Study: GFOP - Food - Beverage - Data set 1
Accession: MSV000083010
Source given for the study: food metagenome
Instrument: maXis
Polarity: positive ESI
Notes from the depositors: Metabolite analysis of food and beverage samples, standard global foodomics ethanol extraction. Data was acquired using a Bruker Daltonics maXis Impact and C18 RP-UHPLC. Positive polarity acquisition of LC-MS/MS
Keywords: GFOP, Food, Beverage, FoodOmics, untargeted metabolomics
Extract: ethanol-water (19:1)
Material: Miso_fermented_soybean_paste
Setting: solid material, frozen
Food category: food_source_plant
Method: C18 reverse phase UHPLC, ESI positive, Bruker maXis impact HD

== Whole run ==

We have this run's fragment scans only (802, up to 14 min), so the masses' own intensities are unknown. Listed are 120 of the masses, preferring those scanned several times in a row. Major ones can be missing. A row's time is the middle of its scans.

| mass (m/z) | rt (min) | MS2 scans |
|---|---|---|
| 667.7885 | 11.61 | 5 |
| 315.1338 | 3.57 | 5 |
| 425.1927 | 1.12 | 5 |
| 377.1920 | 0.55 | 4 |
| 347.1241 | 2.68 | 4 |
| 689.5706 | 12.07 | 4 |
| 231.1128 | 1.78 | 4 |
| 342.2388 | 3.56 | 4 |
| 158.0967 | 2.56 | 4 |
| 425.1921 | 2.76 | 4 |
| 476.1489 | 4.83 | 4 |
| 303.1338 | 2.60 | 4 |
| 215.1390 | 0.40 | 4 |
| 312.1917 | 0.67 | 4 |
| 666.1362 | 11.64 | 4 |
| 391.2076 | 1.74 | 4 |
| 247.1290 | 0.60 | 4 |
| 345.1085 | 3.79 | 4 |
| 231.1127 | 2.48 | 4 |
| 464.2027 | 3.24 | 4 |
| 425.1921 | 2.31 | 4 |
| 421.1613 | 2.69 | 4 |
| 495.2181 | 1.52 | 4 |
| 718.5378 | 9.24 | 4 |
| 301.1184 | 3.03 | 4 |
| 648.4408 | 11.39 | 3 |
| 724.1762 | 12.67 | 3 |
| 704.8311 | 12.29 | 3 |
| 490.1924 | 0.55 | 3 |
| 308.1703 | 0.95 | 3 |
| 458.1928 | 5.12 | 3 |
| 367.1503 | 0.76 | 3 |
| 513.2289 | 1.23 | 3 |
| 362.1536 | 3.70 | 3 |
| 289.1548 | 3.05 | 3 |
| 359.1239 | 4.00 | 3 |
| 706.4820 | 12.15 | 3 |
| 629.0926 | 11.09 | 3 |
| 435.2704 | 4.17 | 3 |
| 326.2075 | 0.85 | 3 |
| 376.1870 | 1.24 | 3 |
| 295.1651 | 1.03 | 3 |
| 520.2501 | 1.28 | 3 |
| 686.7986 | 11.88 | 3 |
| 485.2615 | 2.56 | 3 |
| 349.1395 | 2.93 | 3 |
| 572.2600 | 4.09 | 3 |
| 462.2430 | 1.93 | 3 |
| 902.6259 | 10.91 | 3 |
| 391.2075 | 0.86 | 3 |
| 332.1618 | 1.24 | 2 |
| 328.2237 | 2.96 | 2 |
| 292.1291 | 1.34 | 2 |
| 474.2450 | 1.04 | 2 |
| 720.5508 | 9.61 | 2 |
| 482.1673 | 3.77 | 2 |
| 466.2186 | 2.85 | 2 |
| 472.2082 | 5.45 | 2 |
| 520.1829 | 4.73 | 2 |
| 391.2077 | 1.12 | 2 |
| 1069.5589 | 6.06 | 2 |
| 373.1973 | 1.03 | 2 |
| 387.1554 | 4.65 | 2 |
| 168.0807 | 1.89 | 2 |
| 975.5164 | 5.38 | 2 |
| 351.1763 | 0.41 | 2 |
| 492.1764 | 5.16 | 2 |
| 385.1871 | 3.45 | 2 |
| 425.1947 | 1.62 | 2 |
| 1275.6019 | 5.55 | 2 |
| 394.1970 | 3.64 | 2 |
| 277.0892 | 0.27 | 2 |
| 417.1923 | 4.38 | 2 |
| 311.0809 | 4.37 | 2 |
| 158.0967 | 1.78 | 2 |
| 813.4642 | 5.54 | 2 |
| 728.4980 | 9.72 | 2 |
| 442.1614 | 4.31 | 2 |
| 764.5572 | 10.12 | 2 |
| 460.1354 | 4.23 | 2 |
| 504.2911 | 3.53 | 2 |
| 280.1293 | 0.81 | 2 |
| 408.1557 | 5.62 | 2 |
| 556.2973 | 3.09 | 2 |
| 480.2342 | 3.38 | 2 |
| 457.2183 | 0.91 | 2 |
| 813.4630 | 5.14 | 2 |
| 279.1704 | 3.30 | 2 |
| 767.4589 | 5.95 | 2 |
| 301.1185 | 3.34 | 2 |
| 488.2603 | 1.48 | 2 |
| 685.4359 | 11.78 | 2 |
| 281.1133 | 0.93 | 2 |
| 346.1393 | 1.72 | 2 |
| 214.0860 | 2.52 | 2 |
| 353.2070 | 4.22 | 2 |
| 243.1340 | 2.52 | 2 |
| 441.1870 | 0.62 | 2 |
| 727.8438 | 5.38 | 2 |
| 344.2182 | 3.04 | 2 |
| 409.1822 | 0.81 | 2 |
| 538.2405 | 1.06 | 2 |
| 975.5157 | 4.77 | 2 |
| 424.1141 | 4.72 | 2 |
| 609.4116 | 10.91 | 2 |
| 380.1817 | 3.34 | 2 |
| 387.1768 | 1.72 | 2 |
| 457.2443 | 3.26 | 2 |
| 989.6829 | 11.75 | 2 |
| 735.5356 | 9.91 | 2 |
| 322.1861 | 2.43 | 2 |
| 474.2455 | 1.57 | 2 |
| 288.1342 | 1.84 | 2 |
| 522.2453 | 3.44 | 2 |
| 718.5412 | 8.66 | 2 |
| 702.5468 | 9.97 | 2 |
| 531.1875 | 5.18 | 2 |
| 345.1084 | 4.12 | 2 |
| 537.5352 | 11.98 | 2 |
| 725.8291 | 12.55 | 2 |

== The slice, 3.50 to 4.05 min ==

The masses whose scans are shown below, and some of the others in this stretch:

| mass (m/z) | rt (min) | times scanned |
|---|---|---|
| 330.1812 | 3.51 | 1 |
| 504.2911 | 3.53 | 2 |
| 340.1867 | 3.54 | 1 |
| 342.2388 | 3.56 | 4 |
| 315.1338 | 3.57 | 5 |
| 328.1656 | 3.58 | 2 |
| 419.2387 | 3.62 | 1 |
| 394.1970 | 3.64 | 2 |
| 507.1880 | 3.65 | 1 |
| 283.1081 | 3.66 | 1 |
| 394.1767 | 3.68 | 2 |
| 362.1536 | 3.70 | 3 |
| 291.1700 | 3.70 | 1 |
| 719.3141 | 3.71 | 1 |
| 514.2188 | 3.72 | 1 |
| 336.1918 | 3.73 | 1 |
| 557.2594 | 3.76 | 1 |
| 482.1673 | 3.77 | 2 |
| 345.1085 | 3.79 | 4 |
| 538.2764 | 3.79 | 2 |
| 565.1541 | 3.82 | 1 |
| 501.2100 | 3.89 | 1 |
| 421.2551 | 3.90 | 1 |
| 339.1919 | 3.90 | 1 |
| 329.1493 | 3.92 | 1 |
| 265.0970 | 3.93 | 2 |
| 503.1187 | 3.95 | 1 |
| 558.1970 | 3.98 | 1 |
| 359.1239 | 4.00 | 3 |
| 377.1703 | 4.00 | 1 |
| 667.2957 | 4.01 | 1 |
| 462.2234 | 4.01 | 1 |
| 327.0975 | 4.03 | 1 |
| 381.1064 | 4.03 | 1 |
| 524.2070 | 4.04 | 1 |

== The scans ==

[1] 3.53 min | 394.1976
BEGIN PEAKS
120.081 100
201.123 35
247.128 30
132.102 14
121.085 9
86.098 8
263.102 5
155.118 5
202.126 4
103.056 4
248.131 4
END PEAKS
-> [M+H]+ of C19H27N3O6; a weak lead is Phe-Leu-Asp, CC(C)CC(NC(=O)C(N)Cc1ccccc1)C(=O)NC(CC(=O)O)C(=O)O or something close to it. Class: Carboxylic acids and derivatives.

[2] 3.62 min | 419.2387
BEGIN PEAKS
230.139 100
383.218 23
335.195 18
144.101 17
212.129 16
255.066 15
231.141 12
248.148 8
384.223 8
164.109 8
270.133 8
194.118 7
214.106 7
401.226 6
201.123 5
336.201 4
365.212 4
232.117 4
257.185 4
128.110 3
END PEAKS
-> C19H35N2O8+; most likely C19H34N2O8 as [M+H]+. No structure assigned. Class: Carboxylic acids and derivatives.

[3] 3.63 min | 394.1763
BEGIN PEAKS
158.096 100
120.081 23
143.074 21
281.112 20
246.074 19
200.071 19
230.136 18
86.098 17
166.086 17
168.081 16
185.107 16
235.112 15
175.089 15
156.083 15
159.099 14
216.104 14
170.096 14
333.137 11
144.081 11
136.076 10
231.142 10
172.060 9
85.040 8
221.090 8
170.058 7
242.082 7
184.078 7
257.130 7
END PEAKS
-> C22H24N3O4+; most likely C22H23N3O4 as [M+H]+. No structure assigned.

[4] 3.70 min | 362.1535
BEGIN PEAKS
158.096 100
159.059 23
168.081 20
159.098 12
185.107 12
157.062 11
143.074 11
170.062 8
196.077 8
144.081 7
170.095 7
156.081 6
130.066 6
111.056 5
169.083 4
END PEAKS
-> C18H24N3O3S+; most likely C18H23N3O3S as [M+H]+. No structure assigned. Class: Carboxylic acids and derivatives. This scan alone may not settle the call.
Structure candidates for C18H23N3O3S [M+H]+, most likely first:
- 0.16 CSCCC(NC(=O)C1Cc2c([nH]c3ccccc23)C(C)N1)C(=O)O (in silico)
- 0.84 something else

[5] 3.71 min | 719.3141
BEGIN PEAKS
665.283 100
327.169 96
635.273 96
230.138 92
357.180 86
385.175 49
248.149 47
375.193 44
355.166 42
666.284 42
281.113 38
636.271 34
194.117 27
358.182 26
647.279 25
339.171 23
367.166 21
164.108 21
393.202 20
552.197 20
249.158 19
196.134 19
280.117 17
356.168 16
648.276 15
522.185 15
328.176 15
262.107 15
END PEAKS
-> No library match. Tentative formulas, best first: C34H47N4O13+ 0.15. Neutral losses: 3 H2O to 665.283. Small ions: 164.108 C10H14NO+.

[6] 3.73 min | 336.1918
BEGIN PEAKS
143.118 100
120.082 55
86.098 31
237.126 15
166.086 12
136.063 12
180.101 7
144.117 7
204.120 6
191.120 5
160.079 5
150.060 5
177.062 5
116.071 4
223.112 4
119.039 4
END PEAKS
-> [M+H]+ of C17H25N3O4; a weak lead is Gly-Leu-Phe, CC(C)CC(NC(=O)CN)C(=O)NC(Cc1ccccc1)C(=O)O or something close to it. This scan alone may not settle the call.
Structure candidates for C17H25N3O4 [M+H]+, most likely first:
- 0.18 Gly-Leu-Phe, CC(C)CC(NC(=O)CN)C(=O)NC(Cc1ccccc1)C(=O)O
- 0.05 Leu-Gly-Phe, CC(C)CC(N)C(=O)NCC(=O)NC(Cc1ccccc1)C(=O)O
- 0.05 Gly-Ile-Phe, CCC(C)C(NC(=O)CN)C(=O)NC(Cc1ccccc1)C(=O)O
- 0.03 Gly-Phe-Leu, CC(C)CC(NC(=O)C(Cc1ccccc1)NC(=O)CN)C(=O)O
- 0.69 something else

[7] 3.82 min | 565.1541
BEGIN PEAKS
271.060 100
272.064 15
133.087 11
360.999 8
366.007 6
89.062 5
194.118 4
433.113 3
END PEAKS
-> The ion is C26H29O14+. Class: Flavonoids.
Structure candidates for C26H28O14 [M+H]+, most likely first:
- 0.26 Apiin, O=c1cc(-c2ccc(O)cc2)oc2cc(OC3OC(CO)C(O)C(O)C3OC3OCC(O)(CO)C3O)cc(O)c12
- 0.06 O=c1cc(-c2ccc(O)cc2)oc2cc(OC3OC(CO)C(OC4OCC(O)(CO)C4O)C(O)C3O)cc(O)c12
- 0.68 something else

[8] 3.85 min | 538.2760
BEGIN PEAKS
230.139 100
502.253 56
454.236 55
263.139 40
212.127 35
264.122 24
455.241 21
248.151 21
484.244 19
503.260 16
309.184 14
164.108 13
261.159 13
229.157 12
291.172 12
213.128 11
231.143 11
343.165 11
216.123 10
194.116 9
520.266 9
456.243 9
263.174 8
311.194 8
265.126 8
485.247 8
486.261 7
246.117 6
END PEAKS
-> C26H40N3O9+; most likely C26H39N3O9 as [M+H]+. No structure assigned. Class: Carboxylic acids and derivatives.

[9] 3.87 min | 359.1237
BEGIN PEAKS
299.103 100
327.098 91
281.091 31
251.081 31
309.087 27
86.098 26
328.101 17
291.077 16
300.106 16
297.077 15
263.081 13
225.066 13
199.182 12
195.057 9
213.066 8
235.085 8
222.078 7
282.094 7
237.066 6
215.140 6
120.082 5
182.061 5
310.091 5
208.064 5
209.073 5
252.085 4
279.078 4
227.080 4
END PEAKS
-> C18H19N2O6+; most likely C18H18N2O6 as [M+H]+. No structure assigned.

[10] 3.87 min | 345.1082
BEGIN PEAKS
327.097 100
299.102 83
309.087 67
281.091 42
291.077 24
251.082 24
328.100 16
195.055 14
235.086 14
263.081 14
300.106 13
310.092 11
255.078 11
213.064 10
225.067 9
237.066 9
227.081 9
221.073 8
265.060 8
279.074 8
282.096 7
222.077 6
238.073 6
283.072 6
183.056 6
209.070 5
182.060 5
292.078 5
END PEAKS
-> C17H17N2O6+; most likely C17H16N2O6 as [M+H]+. No structure assigned. Class: Harmala alkaloids.

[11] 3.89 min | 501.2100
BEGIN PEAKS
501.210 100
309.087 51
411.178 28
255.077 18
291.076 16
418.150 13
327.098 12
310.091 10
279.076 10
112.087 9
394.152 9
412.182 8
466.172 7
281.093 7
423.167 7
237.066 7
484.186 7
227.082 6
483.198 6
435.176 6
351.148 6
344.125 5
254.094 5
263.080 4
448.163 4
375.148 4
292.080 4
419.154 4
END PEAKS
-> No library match. Tentative formulas, best first: C23H29N6O7+ 0.42. Neutral losses: H2O + NH3 to 466.172. Small ions: 112.087 C5H10N3+.

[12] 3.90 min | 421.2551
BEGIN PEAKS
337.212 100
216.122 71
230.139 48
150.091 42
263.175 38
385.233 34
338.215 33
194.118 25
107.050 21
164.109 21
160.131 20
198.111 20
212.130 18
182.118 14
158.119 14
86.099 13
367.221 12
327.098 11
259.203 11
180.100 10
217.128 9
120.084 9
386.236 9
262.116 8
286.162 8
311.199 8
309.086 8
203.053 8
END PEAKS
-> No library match. No formula scored well. Neutral losses: 2 H2O to 385.233, C6H10O5 to 259.203.

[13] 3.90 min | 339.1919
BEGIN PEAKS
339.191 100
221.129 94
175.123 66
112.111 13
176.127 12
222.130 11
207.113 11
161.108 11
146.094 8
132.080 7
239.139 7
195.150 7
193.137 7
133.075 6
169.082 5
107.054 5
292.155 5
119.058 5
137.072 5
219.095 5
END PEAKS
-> Ion formula probably C17H27N2O5+. Another ion of the same compound would help confirm this.

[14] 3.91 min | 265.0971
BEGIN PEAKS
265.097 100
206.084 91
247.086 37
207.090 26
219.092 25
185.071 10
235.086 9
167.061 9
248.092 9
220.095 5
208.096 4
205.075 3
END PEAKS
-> [M+H]+ of C16H12N2O2, probably Perlolyrine, OCc1ccc(-c2nccc3c2[nH]c2ccccc23)o1.
Structure candidates for C16H12N2O2 [M+H]+, most likely first:
- 0.74 Perlolyrine, OCc1ccc(-c2nccc3c2[nH]c2ccccc23)o1
- 0.26 something else

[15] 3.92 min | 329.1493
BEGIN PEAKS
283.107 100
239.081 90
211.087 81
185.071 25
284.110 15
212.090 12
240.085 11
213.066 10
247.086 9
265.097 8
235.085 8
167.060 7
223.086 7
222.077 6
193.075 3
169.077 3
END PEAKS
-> C18H21N2O4+; most likely C18H20N2O4 as [M+H]+. No structure assigned. Class: Harmala alkaloids.
Structure candidates for C18H20N2O4 [M+H]+, most likely first:
- 0.12 CCOC(CC(=O)c1nccc2c1[nH]c1ccccc12)C(O)CO (in silico)
- 0.88 something else

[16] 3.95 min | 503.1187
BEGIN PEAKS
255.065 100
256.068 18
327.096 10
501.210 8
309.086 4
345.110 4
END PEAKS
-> C24H23O12+; most likely C24H22O12 as [M+H]+. No structure assigned.
Structure candidates for C24H22O12 [M+H]+, most likely first:
- 0.20 O=C(O)CC(=O)OCC1OC(Oc2cc(O)c3c(=O)c(-c4ccccc4)coc3c2)C(O)C(O)C1O
- 0.16 O=C(O)CC(=O)OC1C(Oc2ccc3c(=O)c(-c4ccc(O)cc4)coc3c2)OC(CO)C(O)C1O
- 0.09 Malonyldaidzin, O=C(O)CC(=O)OCC1OC(Oc2ccc3c(=O)c(-c4ccc(O)cc4)coc3c2)C(O)C(O)C1O
- 0.08 O=C(CC(=O)OC1OC(CO)C(O)C(O)C1O)Oc1ccc2c(=O)c(-c3ccc(O)cc3)coc2c1
- 0.04 O=C(O)CC(=O)Oc1ccc(-c2coc3cc(OC4OC(CO)C(O)C(O)C4O)ccc3c2=O)cc1
- 0.43 something else

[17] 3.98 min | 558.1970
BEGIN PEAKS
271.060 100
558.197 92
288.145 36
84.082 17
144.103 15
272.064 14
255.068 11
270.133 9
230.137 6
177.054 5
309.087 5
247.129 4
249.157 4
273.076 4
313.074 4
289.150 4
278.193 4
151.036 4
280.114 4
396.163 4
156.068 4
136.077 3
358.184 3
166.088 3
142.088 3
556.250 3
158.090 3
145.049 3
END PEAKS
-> C28H32NO11+; most likely C28H31NO11 as [M+H]+. No structure assigned.

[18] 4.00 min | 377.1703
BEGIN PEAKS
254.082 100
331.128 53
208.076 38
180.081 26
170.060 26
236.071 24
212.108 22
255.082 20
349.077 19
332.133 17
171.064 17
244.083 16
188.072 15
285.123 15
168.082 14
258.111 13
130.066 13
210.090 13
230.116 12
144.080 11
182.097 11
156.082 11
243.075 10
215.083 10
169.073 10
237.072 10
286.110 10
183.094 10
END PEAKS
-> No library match. No formula scored well. Neutral losses: C2H6O to 331.128. Small ions: 130.066 C9H8N+.

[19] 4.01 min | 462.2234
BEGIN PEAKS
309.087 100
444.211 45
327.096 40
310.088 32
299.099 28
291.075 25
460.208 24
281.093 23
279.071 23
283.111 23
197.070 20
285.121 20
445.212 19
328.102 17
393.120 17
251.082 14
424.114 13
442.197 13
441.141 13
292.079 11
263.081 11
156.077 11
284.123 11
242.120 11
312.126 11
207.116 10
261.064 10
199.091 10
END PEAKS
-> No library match. No formula scored well. Small ions: 156.077 C6H10N3O2+.

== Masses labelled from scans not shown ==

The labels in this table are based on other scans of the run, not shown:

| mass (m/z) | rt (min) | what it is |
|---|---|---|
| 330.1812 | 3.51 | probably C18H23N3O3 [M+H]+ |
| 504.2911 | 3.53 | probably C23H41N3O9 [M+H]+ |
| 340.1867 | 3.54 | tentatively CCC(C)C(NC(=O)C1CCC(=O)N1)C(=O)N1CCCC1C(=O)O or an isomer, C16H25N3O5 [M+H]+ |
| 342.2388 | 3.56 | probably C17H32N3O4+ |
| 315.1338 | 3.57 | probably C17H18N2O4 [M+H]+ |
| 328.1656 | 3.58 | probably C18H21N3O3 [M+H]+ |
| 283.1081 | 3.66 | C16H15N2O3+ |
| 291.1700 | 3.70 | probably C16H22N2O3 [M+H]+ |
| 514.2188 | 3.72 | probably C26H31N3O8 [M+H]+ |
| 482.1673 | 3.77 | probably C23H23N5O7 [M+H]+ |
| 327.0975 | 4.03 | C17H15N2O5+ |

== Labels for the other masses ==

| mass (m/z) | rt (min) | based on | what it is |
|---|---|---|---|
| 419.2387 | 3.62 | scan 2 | probably C19H34N2O8 [M+H]+ |
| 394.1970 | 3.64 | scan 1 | tentatively Phe-Leu-Asp or an isomer, C19H27N3O6 [M+H]+ |
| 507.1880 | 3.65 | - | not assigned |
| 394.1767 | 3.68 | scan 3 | probably C22H23N3O4 [M+H]+ |
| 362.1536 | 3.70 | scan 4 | probably C18H23N3O3S [M+H]+ |
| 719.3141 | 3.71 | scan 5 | not assigned |
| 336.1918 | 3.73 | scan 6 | tentatively Gly-Leu-Phe or an isomer, C17H25N3O4 [M+H]+ |
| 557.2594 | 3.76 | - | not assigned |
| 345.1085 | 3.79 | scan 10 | probably C17H16N2O6 [M+H]+ |
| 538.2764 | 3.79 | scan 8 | probably C26H39N3O9 [M+H]+ |
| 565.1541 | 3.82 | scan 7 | C26H29O14+ |
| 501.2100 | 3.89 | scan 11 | not assigned |
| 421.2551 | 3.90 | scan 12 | not assigned |
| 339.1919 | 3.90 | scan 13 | tentatively C17H27N2O5+ |
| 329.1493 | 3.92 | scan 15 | probably C18H20N2O4 [M+H]+ |
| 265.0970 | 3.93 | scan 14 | likely Perlolyrine, C16H12N2O2 [M+H]+ |
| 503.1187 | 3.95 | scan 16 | probably C24H22O12 [M+H]+ |
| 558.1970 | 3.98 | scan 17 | probably C28H31NO11 [M+H]+ |
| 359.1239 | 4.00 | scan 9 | probably C18H18N2O6 [M+H]+ |
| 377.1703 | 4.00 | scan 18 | not assigned |
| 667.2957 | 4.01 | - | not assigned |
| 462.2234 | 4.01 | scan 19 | not assigned |
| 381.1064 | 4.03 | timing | probably [M+Na]+ of the molecule that gives 359.1239 (C18H18N2O6) |
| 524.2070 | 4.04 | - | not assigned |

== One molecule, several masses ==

- At 4.00 min, 2 masses probably come from one molecule, C18H18N2O6: 359.1239 [M+H]+ and 381.1064 [M+Na]+.